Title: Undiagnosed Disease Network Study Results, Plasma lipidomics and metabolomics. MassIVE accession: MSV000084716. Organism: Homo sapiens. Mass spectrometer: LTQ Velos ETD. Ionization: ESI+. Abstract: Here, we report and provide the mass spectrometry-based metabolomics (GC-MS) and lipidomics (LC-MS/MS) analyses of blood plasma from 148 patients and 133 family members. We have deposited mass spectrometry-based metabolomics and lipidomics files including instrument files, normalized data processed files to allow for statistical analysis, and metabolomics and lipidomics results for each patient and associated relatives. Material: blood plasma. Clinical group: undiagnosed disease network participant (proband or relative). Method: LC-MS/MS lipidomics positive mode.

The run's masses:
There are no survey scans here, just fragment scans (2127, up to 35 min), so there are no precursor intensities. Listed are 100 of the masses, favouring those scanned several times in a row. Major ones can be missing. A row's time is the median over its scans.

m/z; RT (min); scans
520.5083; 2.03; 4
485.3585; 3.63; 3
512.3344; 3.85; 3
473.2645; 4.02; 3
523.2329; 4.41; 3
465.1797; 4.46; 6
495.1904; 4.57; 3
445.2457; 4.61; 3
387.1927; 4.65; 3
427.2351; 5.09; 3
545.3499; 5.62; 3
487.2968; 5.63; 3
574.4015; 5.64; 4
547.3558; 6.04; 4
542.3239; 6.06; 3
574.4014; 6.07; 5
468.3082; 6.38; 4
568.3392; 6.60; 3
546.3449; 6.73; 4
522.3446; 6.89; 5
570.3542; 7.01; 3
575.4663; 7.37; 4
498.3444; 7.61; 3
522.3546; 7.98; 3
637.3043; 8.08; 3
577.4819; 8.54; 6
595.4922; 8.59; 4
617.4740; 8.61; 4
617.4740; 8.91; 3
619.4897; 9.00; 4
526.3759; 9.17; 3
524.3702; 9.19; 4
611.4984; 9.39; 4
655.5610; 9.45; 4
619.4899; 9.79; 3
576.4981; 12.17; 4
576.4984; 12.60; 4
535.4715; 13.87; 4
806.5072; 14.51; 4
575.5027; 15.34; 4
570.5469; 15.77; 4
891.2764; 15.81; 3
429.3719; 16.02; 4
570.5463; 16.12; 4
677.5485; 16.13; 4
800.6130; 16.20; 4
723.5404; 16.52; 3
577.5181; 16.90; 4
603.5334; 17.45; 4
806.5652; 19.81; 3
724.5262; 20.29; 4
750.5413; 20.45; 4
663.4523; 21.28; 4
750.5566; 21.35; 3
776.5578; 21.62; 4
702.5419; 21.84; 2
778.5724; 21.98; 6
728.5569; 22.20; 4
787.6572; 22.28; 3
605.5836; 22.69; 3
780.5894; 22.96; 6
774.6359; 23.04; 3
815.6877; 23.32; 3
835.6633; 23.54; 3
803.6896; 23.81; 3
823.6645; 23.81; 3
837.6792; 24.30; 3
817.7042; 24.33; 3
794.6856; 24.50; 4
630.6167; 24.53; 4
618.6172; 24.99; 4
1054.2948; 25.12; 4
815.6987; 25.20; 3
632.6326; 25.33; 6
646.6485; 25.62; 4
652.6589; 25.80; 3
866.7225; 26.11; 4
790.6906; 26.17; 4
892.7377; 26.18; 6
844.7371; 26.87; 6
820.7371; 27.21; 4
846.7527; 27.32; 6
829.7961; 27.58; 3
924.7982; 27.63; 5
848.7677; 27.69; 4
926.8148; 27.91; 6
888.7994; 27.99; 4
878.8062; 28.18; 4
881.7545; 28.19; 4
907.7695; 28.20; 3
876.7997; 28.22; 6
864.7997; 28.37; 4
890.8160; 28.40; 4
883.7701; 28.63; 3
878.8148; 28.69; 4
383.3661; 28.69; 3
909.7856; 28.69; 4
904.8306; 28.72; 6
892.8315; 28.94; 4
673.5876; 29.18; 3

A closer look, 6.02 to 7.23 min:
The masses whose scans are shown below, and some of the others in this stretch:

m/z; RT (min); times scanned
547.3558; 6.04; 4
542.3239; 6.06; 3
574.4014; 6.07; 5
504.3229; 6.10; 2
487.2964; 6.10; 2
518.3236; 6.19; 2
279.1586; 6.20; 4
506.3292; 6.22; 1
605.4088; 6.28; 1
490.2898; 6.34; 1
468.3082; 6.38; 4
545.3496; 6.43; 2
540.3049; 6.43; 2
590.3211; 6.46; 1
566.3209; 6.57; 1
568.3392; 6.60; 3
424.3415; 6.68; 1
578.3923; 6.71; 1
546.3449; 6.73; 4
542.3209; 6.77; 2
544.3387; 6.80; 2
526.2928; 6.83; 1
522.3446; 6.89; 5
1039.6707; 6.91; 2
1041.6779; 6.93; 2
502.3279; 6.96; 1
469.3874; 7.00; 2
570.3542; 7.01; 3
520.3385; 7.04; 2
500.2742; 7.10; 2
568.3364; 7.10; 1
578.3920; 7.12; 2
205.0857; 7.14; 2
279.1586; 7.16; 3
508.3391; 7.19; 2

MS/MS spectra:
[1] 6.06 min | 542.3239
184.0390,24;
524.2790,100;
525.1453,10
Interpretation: Tentative composition C28H49NO7P+. A better scan would help confirm this. Much of the strong signal is not assigned to this ion.

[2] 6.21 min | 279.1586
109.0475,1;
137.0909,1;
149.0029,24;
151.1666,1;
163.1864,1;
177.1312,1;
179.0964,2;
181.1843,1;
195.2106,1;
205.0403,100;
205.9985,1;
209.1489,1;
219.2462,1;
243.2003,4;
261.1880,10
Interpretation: The ion is C16H23O4+. A better scan would help confirm this. Much of the strong signal is not assigned to this ion.

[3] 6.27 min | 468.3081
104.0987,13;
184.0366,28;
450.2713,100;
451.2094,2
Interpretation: The ion is C22H47NO7P+. A better scan would help confirm this.

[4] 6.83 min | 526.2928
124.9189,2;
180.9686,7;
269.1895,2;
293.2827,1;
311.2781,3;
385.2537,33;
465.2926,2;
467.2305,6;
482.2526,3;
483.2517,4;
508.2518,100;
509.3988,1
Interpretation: Tentative composition C27H45NO7P+. A better scan would help confirm this.

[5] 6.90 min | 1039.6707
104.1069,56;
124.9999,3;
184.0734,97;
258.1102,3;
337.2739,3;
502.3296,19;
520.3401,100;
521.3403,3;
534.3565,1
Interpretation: Tentative composition C52H101N2O14P2+. Estimated probability 0.84. Class: Glycerophospholipids.
Assigned peaks: m/z 104.1069 C5H14NO+ | m/z 184.0734 C5H15NO4P+

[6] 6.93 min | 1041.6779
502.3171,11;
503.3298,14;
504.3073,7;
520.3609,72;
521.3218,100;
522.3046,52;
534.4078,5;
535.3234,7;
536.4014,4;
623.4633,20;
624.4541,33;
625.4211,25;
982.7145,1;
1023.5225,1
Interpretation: Tentative composition C52H101N2O14P2+. The selected precursor is its M+2 isotope peak.

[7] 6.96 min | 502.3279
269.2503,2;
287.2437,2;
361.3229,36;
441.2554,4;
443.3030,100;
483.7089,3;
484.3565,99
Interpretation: Tentative composition C26H49NO6P+. A better scan would help confirm this.

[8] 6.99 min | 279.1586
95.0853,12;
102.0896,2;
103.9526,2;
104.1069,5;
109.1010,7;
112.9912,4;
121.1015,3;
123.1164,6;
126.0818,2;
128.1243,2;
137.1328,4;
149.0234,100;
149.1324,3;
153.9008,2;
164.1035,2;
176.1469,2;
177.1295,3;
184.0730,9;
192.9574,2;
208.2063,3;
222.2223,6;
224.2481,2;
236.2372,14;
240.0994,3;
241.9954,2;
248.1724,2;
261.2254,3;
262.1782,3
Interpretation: Ion C16H23O4+, likely [M+H]+ of C16H22O4; structure open. Estimated probability 0.93. Class: Benzene and substituted derivatives.
Assigned peaks: m/z 95.0853 C7H11+ | m/z 109.1010 C8H13+ | m/z 123.1164 C9H15+ | m/z 149.0234 C8H5O3+

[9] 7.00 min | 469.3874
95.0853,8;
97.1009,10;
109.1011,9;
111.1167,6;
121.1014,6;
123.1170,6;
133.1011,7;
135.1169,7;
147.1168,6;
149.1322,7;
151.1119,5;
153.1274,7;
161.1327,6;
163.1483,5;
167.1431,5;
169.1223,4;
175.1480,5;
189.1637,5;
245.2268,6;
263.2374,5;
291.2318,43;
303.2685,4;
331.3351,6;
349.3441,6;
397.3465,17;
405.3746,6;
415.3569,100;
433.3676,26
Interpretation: Ion C28H53O5+, likely [M+H]+ of C28H52O5; structure open. Estimated probability 0.71.
Assigned peaks: m/z 95.0853 C7H11+ | m/z 97.1009 C7H13+ | m/z 109.1011 C8H13+ | m/z 111.1167 C8H15+ | m/z 121.1014 C9H13+ | m/z 123.1170 C9H15+ | m/z 133.1011 C10H13+ | m/z 135.1169 C10H15+ | m/z 147.1168 C11H15+ | m/z 149.1322 C11H17+ | m/z 151.1119 C10H15O+ | m/z 153.1274 C10H17O+ | m/z 161.1327 C12H17+ | m/z 163.1483 C12H19+ | m/z 167.1431 C11H19O+ | m/z 169.1223 C10H17O2+ | m/z 175.1480 C13H19+ | m/z 189.1637 C14H21+ | m/z 245.2268 C18H29+ | m/z 263.2374 C18H31O+ | m/z 331.3351 C24H43+ | m/z 397.3465 C28H45O+ | m/z 415.3569 C28H47O2+ (3 H2O lost) | m/z 433.3676 C28H49O3+ (2 H2O lost)

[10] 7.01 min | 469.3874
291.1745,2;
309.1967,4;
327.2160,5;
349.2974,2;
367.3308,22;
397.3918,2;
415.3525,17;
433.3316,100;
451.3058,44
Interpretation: Tentative composition C28H53O5+. A better scan would help confirm this. Much of the strong signal is not assigned to this ion.

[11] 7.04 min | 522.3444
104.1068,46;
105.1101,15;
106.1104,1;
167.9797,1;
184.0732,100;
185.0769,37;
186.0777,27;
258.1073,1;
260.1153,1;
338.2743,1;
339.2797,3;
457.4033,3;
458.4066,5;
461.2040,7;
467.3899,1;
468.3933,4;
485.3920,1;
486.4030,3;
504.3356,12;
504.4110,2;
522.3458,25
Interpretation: Losses from the precursor: H2O to 504.3356. Fragments with one fitting formula: 104.1068 C5H14NO+. Often a marker: 104.1068 (choline); isomers are possible.

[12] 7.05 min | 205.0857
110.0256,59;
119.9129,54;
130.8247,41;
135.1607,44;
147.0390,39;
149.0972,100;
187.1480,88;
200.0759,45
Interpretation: Tentative composition C12H13O3+. A better scan would help confirm this.

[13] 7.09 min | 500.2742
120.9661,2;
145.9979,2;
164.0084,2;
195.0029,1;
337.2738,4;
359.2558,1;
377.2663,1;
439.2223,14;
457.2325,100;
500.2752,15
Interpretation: A weak lead: LPE 18:2, C23H44NO7P, [M+Na]+. Estimated probability 0.52.
Assigned peaks: m/z 337.2738 C21H37O3+ | m/z 439.2223 C21H37NaO6P+ (C2H7NO lost) | m/z 457.2325 C21H39NaO7P+ (C2H5N lost) | m/z 500.2752 precursor

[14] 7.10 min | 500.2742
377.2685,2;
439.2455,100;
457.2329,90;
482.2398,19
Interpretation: [M+Na]+ of LPE 18:2, C23H44NO7P. A better scan would help confirm this. Estimated probability 0.92.
Assigned peaks: m/z 457.2329 C21H39NaO7P+ (C2H5N lost)

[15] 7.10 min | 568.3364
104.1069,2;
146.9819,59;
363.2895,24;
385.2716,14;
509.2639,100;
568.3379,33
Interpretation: Probably LPC 20:3, C28H52NO7P, as [M+Na]+. Estimated probability 0.82.
Assigned peaks: m/z 146.9819 C2H5NaO4P+ | m/z 363.2895 C23H39O3+ | m/z 509.2639 C25H43NaO7P+ (C3H9N lost) | m/z 568.3379 precursor

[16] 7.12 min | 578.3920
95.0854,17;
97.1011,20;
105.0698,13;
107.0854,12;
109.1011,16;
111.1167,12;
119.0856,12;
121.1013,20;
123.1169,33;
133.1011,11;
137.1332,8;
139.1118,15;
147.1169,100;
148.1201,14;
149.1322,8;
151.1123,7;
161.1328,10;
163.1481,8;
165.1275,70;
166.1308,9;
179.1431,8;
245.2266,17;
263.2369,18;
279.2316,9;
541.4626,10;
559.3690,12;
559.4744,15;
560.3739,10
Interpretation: Fragments with one fitting formula: 165.1275 C11H17O+, 163.1481 C12H19+, 161.1328 C12H17+, 149.1322 C11H17+, 147.1169 C11H15+, 139.1118 C9H15O+, 133.1011 C10H13+, 123.1169 C9H15+, 121.1013 C9H13+, 119.0856 C9H11+, 111.1167 C8H15+, 109.1011 C8H13+, 107.0854 C8H11+, 105.0698 C8H9+, 97.1011 C7H13+, 95.0854 C7H11+.

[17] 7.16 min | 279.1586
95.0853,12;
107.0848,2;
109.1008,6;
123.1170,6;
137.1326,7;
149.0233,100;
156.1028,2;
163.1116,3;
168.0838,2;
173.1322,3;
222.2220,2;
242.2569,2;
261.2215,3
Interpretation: [M+H]+ of C16H22O4; a weak lead is Dibutyl phthalate, CCCCOC(=O)c1ccccc1C(=O)OCCCC or something close to it. Estimated probability 0.51. Class: Benzene and substituted derivatives.
Assigned peaks: m/z 95.0853 C7H11+ | m/z 109.1008 C8H13+ | m/z 123.1170 C9H15+ | m/z 137.1326 C10H17+ | m/z 149.0233 C8H5O3+

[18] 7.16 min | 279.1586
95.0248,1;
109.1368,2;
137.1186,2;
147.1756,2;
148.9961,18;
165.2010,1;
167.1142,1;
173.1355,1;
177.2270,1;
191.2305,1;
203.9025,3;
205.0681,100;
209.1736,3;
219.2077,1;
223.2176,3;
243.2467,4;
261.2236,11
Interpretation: The ion is C16H23O4+. A better scan would help confirm this. Much of the strong signal is not assigned to this ion.

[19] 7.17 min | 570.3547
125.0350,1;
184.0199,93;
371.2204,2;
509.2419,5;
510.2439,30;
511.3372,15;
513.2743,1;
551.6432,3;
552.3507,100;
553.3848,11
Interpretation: The ion is C30H53NO7P+. A better scan would help confirm this. Much of the strong signal is not assigned to this ion.

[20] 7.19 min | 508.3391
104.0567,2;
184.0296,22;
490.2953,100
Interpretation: Tentative composition C25H51NO7P+. A better scan would help confirm this. Much of the strong signal is not assigned to this ion.

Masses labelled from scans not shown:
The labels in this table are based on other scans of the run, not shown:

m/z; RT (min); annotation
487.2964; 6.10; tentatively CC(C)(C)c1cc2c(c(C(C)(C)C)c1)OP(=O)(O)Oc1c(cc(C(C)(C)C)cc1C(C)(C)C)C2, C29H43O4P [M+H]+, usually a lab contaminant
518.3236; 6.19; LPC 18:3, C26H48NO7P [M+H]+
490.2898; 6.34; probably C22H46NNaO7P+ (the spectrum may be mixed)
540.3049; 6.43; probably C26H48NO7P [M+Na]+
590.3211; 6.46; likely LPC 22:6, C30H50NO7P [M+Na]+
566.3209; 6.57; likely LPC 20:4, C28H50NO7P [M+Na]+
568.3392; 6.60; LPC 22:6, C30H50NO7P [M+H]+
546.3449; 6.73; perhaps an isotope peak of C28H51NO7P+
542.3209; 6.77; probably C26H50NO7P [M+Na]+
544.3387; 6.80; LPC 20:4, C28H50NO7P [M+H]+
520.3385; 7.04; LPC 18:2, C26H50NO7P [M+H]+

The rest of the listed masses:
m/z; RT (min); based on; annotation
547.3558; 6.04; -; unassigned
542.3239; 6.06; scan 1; tentatively C28H49NO7P+ (the spectrum may be mixed)
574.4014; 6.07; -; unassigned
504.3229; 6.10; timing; probably [M+NH4]+ of the molecule that gives 487.2964 (C29H43O4P), usually a lab contaminant
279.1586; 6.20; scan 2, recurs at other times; probably C16H23O4+ (the spectrum may be mixed) (perhaps background, or a peak's tail)
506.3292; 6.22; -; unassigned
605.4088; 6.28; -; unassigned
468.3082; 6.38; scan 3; probably C22H47NO7P+
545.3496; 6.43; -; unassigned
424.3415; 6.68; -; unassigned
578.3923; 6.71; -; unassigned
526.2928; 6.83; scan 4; tentatively C27H45NO7P+
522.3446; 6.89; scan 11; unassigned
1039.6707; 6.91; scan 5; tentatively C52H101N2O14P2+
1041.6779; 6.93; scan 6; perhaps an isotope peak of C52H101N2O14P2+
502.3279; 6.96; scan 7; tentatively C26H49NO6P+
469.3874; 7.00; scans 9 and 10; probably C28H52O5 [M+H]+
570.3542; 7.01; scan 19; probably C30H53NO7P+ (the spectrum may be mixed)
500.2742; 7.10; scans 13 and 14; likely LPE 18:2, C23H44NO7P [M+Na]+
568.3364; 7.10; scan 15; likely LPC 20:3, C28H52NO7P [M+Na]+
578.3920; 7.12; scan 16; unassigned
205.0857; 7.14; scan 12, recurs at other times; tentatively C12H13O3+ (perhaps background, or a peak's tail)
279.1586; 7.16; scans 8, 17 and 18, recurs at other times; tentatively Dibutyl phthalate or an isomer, C16H22O4 [M+H]+, usually a lab contaminant (perhaps background, or a peak's tail)
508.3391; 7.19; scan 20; tentatively C25H51NO7P+ (the spectrum may be mixed)

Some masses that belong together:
- At 6.10 min, 2 masses probably come from one molecule, tentatively CC(C)(C)c1cc2c(c(C(C)(C)C)c1)OP(=O)(O)Oc1c(cc(C(C)(C)C)cc1C(C)(C)C)C2 (C29H43O4P), usually a lab contaminant: 487.2964 [M+H]+ and 504.3229 [M+NH4]+.